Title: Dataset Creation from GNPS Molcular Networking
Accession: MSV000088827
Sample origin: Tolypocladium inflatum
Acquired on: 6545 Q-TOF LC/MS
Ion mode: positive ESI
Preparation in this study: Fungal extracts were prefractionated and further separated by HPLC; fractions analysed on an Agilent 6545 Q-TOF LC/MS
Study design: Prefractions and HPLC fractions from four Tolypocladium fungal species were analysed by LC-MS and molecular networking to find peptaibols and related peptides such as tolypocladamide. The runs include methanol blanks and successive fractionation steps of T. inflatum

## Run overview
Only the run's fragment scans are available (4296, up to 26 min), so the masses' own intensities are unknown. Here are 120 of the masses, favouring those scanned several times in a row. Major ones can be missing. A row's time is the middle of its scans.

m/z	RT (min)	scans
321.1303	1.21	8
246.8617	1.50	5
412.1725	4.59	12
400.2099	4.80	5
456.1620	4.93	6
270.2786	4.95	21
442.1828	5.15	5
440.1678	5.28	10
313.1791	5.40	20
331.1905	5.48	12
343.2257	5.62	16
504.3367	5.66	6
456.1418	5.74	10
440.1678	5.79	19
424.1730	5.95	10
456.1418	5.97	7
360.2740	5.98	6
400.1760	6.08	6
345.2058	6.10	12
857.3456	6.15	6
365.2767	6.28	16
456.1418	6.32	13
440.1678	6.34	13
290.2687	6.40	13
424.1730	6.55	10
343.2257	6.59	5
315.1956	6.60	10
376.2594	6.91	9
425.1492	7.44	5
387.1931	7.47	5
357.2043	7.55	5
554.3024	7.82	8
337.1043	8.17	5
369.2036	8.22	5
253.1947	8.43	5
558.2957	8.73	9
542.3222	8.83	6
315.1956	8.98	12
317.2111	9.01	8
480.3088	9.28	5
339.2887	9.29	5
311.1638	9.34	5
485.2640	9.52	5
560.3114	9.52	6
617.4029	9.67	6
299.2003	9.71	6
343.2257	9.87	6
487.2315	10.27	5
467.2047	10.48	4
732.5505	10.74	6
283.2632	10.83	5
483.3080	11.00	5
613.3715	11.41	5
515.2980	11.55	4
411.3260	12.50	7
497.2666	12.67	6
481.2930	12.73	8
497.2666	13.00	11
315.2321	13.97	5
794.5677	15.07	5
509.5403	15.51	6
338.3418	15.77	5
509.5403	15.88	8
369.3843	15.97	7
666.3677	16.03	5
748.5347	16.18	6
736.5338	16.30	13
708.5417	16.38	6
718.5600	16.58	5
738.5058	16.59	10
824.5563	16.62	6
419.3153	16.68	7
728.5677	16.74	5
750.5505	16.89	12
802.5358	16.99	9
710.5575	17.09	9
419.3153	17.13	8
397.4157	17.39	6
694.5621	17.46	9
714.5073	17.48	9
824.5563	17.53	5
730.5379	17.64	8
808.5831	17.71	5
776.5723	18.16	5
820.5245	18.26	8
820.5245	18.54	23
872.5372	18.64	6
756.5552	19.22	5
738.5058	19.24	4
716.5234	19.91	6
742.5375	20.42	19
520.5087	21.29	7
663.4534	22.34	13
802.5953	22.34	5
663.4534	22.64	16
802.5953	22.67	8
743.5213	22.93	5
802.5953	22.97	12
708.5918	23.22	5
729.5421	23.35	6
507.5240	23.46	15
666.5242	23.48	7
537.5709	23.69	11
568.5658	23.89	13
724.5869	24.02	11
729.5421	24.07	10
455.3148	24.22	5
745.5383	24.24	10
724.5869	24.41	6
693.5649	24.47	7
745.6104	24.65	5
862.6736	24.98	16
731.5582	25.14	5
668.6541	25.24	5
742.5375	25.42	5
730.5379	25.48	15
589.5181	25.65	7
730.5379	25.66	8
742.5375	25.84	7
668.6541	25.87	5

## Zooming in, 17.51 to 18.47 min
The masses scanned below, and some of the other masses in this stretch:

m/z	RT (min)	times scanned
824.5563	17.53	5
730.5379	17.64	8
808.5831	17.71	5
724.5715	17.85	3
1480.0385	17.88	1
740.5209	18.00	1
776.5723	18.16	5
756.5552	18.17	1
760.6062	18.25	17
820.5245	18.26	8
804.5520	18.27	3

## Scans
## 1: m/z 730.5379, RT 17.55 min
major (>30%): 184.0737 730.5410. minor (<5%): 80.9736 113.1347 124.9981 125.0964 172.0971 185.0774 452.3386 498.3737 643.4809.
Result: Lipid: PC 32:2 (C40H76NO8P, [M+H]+).
Peak assignments: m/z 184.0737 C5H15NO4P+ | m/z 730.5410 C40H77NO8P+ precursor

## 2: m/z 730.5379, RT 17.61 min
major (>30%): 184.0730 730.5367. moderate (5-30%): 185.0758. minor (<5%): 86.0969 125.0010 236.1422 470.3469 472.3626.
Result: PC 32:2, C40H76NO8P, [M+H]+; phosphatidylcholine by its class-specific fragments.
Peak assignments: m/z 184.0730 C5H15NO4P+ | m/z 730.5367 C40H77NO8P+ precursor

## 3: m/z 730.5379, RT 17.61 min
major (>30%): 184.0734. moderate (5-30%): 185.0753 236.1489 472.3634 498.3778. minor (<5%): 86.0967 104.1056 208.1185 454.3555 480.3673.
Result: Lipid: PC 32:2 (C40H76NO8P, [M+H]+).
Peak assignments: m/z 86.0967 C5H12N+ | m/z 184.0734 C5H15NO4P+ | m/z 236.1489 C10H22NO5+

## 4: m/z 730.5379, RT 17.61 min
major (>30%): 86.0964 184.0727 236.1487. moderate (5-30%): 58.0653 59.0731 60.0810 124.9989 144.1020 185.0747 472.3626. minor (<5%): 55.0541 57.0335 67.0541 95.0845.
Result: PC 32:2, C40H76NO8P, [M+H]+; phosphatidylcholine by its class-specific fragments.
Peak assignments: m/z 58.0653 C3H8N+ | m/z 60.0810 C3H10N+ | m/z 86.0964 C5H12N+ | m/z 124.9989 C2H6O4P+ | m/z 144.1020 C7H14NO2+ | m/z 184.0727 C5H15NO4P+ | m/z 236.1487 C10H22NO5+

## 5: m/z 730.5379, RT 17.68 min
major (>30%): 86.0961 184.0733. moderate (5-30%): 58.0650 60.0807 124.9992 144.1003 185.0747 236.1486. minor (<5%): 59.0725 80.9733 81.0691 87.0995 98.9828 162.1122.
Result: Fragments are those of a phosphatidylcholine. Mass fits PC 32:2, C40H76NO8P, as [M+H]+. Only the total of carbons and double bonds is known.
Peak assignments: m/z 58.0650 C3H8N+ | m/z 60.0807 C3H10N+ | m/z 86.0961 C5H12N+ | m/z 124.9992 C2H6O4P+ | m/z 184.0733 C5H15NO4P+ | m/z 236.1486 C10H22NO5+

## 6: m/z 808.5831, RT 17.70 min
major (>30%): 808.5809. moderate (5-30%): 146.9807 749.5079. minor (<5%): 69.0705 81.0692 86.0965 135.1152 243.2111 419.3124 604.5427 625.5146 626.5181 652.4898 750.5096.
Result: Composition C44H84NNaO8P+; not identified further.
Peak assignments: m/z 69.0705 C5H9+ | m/z 81.0692 C6H9+ | m/z 86.0965 C5H12N+ | m/z 243.2111 C18H27+ | m/z 419.3124 C24H44NaO4+ | m/z 652.4898 C34H71NO8P+ loss of C10H13Na | m/z 749.5079 C41H75NaO8P+ loss of C3H9N | m/z 808.5809 C44H84NNaO8P+ precursor

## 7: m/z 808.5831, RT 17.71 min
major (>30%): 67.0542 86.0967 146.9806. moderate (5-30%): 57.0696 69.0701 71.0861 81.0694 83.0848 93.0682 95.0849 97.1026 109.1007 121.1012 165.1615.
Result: Ion formula probably C44H84NNaO8P+.
Peak assignments: m/z 57.0696 C4H9+ | m/z 67.0542 C5H7+ | m/z 69.0701 C5H9+ | m/z 71.0861 C5H11+ | m/z 81.0694 C6H9+ | m/z 83.0848 C6H11+ | m/z 86.0967 C5H12N+ | m/z 95.0849 C7H11+ | m/z 109.1007 C8H13+ | m/z 121.1012 C9H13+

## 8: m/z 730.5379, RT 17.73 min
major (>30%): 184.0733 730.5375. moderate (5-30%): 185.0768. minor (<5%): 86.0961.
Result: Composition C40H77NO8P+; not identified further. Class: Glycerophospholipids.
Peak assignments: m/z 184.0733 C5H15NO4P+ | m/z 730.5375 C40H77NO8P+ precursor

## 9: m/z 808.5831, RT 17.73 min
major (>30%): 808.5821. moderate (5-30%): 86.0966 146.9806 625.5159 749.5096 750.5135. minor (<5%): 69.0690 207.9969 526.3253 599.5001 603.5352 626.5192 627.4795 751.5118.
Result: Composition C44H84NNaO8P+; not identified further. Class: Glycerophospholipids.
Peak assignments: m/z 69.0690 C5H9+ | m/z 86.0966 C5H12N+ | m/z 526.3253 C26H50NNaO6P+ | m/z 599.5001 C37H68NaO4+ | m/z 603.5352 C39H71O4+ | m/z 749.5096 C41H75NaO8P+ loss of C3H9N | m/z 751.5118 C40H75NNaO8P+• | m/z 808.5821 C44H84NNaO8P+ precursor

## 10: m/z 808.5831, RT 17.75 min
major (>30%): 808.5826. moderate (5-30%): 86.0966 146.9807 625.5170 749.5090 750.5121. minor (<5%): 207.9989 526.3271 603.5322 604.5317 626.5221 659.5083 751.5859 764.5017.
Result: Composition C44H84NNaO8P+; not identified further. Class: Glycerophospholipids.
Peak assignments: m/z 86.0966 C5H12N+ | m/z 207.9989 C3H8NNaO6P+ | m/z 526.3271 C26H50NNaO6P+ | m/z 603.5322 C37H72NaO4+ | m/z 749.5090 C41H75NaO8P+ loss of C3H9N | m/z 808.5826 C44H84NNaO8P+ precursor

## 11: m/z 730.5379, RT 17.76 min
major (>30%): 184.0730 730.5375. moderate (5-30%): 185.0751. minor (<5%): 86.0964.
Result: Composition C40H77NO8P+; not identified further. Class: Glycerophospholipids.
Peak assignments: m/z 184.0730 C5H15NO4P+ | m/z 730.5375 C40H77NO8P+ precursor

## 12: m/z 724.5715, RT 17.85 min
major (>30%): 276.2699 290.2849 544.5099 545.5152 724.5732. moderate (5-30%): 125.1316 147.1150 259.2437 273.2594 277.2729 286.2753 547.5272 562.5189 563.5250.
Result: Ion formula probably C42H78NO8+.

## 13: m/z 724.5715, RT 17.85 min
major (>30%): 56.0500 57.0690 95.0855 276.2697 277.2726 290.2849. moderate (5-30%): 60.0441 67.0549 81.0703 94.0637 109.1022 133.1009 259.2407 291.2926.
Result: Probably HexCer 36:3;O2, C42H77NO8, as [M+H]+.
Peak assignments: m/z 56.0500 C3H6N+ | m/z 57.0690 C4H9+ | m/z 60.0441 C2H6NO+ | m/z 67.0549 C5H7+ | m/z 81.0703 C6H9+ | m/z 95.0855 C7H11+ | m/z 133.1009 C10H13+ | m/z 290.2849 C20H36N+

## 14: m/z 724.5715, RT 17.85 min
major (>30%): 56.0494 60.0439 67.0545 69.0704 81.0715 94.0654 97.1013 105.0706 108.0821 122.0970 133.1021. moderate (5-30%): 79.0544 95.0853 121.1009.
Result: Probably HexCer 36:3;O2, C42H77NO8, as [M+H]+. A better scan would help confirm this.
Peak assignments: m/z 56.0494 C3H6N+ | m/z 60.0439 C2H6NO+ | m/z 67.0545 C5H7+ | m/z 69.0704 C5H9+ | m/z 79.0544 C6H7+ | m/z 94.0654 C6H8N+ | m/z 95.0853 C7H11+ | m/z 97.1013 C7H13+ | m/z 105.0706 C8H9+ | m/z 121.1009 C9H13+ | m/z 122.0970 C8H12N+ | m/z 133.1021 C10H13+

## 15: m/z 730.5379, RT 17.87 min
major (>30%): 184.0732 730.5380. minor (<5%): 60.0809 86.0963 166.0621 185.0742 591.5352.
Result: PC 32:2, C40H76NO8P, [M+H]+; phosphatidylcholine by its class-specific fragments.
Peak assignments: m/z 184.0732 C5H15NO4P+ | m/z 730.5380 C40H77NO8P+ precursor

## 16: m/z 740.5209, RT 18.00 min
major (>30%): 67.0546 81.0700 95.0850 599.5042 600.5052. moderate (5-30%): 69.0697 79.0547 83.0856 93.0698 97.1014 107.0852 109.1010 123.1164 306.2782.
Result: phosphatidylethanolamine; PE 36:4; C41H74NO8P; [M+H]+.
Peak assignments: m/z 67.0546 C5H7+ | m/z 69.0697 C5H9+ | m/z 79.0547 C6H7+ | m/z 81.0700 C6H9+ | m/z 83.0856 C6H11+ | m/z 93.0698 C7H9+ | m/z 95.0850 C7H11+ | m/z 97.1014 C7H13+ | m/z 107.0852 C8H11+ | m/z 109.1010 C8H13+ | m/z 123.1164 C9H15+ | m/z 306.2782 C20H36NO+ | m/z 599.5042 C39H67O4+ loss of C2H8NO4P

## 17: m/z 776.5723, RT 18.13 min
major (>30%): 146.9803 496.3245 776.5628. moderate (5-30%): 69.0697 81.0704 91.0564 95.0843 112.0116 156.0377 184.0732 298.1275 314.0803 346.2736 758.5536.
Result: Fragments with one fitting formula: 81.0704 C6H9+, 69.0697 C5H9+.

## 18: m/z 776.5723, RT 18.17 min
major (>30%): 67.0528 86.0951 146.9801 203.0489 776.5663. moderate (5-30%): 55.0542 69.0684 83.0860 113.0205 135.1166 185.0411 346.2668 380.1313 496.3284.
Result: Fragments with one fitting formula: 135.1166 C10H15+, 83.0860 C6H11+, 55.0542 C4H7+.

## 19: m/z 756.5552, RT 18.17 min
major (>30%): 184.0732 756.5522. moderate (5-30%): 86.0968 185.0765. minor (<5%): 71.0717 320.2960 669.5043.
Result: Lipid: PC 34:3 (C42H78NO8P, [M+H]+).
Peak assignments: m/z 86.0968 C5H12N+ | m/z 184.0732 C5H15NO4P+ | m/z 756.5522 C42H79NO8P+ precursor

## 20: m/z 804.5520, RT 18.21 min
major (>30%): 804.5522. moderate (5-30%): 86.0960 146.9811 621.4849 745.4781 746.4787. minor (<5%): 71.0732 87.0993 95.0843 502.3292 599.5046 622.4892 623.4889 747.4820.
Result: Tentatively the lipid PC 36:4 (C44H80NO8P, [M+Na]+). A better scan would help confirm this.
Peak assignments: m/z 86.0960 C5H12N+ | m/z 146.9811 C2H5NaO4P+ | m/z 502.3292 C26H49NO6P+ | m/z 599.5046 C39H67O4+ | m/z 745.4781 C41H71NaO8P+ loss of C3H9N | m/z 804.5522 C44H80NNaO8P+ precursor

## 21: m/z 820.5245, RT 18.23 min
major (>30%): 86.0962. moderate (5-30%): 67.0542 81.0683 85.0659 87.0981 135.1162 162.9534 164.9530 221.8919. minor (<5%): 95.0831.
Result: Comes out with scan 20, and the two masses fit one molecule, C44H80NO8P, as [M+Na]+ there and [M+K]+ here. From this scan alone: Fragments with one fitting formula: 86.0962 C5H12N+, 67.0542 C5H7+. Possible markers: 86.0962 (leucine or isoleucine immonium).

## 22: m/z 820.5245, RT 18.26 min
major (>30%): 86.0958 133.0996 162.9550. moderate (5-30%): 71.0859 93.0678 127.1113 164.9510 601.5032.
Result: Appears at about the same time as scan 20, and the two masses fit one molecule, C44H80NO8P, as [M+Na]+ there and [M+K]+ here. From this scan alone: Fragments with one fitting formula: 127.1113 C8H15O+, 71.0859 C5H11+.

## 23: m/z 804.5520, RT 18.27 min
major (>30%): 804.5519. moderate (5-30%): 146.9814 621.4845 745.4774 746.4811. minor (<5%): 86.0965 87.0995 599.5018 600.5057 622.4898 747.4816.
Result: Composition C44H80NNaO8P+; not identified further. Class: Glycerophospholipids.
Peak assignments: m/z 86.0965 C5H12N+ | m/z 146.9814 C2H5NaO4P+ | m/z 745.4774 C41H71NaO8P+ loss of C3H9N | m/z 804.5519 C44H80NNaO8P+ precursor

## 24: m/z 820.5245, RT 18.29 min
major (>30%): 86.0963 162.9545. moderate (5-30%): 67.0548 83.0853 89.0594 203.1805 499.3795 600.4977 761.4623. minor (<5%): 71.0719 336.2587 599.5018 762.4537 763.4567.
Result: Elutes with scan 20, and together they fit one molecule, C44H80NO8P, as [M+Na]+ there and [M+K]+ here. From this scan alone: Fragments with one fitting formula: 89.0594 C4H9O2+, 86.0963 C5H12N+, 83.0853 C6H11+.

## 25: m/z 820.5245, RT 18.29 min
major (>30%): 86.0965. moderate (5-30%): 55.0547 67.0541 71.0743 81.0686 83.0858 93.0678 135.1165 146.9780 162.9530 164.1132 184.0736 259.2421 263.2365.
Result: Comes out with scan 20, and together they fit one molecule, C44H80NO8P, as [M+Na]+ there and [M+K]+ here. Without that clue: Fragments with one fitting formula: 135.1165 C10H15+, 86.0965 C5H12N+, 83.0858 C6H11+, 67.0541 C5H7+, 55.0547 C4H7+.

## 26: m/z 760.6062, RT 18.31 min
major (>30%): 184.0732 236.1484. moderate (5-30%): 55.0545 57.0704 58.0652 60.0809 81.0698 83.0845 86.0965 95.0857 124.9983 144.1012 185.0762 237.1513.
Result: Lipid: DGTS 36:4 (C46H81NO7, [M+H]+).
Peak assignments: m/z 55.0545 C4H7+ | m/z 57.0704 C4H9+ | m/z 58.0652 C3H8N+ | m/z 81.0698 C6H9+ | m/z 95.0857 C7H11+ | m/z 144.1012 C7H14NO2+ | m/z 236.1484 C10H22NO5+

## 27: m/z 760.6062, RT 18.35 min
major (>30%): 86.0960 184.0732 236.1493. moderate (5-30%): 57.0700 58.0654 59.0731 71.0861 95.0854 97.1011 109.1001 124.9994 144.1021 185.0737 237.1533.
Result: Level 3: DGTS 36:4 | C46H81NO7 | [M+H]+.
Peak assignments: m/z 57.0700 C4H9+ | m/z 58.0654 C3H8N+ | m/z 71.0861 C5H11+ | m/z 95.0854 C7H11+ | m/z 97.1011 C7H13+ | m/z 144.1021 C7H14NO2+ | m/z 236.1493 C10H22NO5+

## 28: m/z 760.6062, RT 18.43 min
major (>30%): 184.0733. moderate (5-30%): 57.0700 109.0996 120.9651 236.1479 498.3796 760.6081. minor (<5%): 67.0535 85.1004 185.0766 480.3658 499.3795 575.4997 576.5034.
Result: Lipid: DGTS 36:4 (C46H81NO7, [M+H]+).
Peak assignments: m/z 57.0700 C4H9+ | m/z 67.0535 C5H7+ | m/z 85.1004 C6H13+ | m/z 498.3796 C28H52NO6+ | m/z 499.3795 C32H51O4+ | m/z 760.6081 C46H82NO7+ precursor

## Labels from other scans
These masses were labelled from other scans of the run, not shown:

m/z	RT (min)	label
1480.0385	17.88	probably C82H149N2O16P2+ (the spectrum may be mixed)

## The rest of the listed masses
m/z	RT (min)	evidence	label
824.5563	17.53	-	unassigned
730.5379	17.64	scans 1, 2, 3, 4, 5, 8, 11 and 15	PC 32:2, C40H76NO8P [M+H]+
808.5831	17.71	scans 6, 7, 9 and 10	C44H84NNaO8P+
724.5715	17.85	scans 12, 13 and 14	likely HexCer 36:3;O2, C42H77NO8 [M+H]+
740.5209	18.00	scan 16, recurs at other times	PE 36:4, C41H74NO8P [M+H]+ (perhaps background, or a peak's tail)
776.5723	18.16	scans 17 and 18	unassigned
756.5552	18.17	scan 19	PC 34:3, C42H78NO8P [M+H]+
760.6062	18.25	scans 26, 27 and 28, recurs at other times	DGTS 36:4, C46H81NO7 [M+H]+ (perhaps background, or a peak's tail)
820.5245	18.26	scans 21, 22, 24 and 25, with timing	probably [M+K]+ of the molecule that gives 804.5520 (tentatively PC 36:4)
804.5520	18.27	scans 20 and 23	tentatively PC 36:4, C44H80NO8P [M+Na]+

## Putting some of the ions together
- At 18.27 min, 2 masses probably come from one molecule, tentatively PC 36:4 (C44H80NO8P): 804.5520 [M+Na]+ and 820.5245 [M+K]+.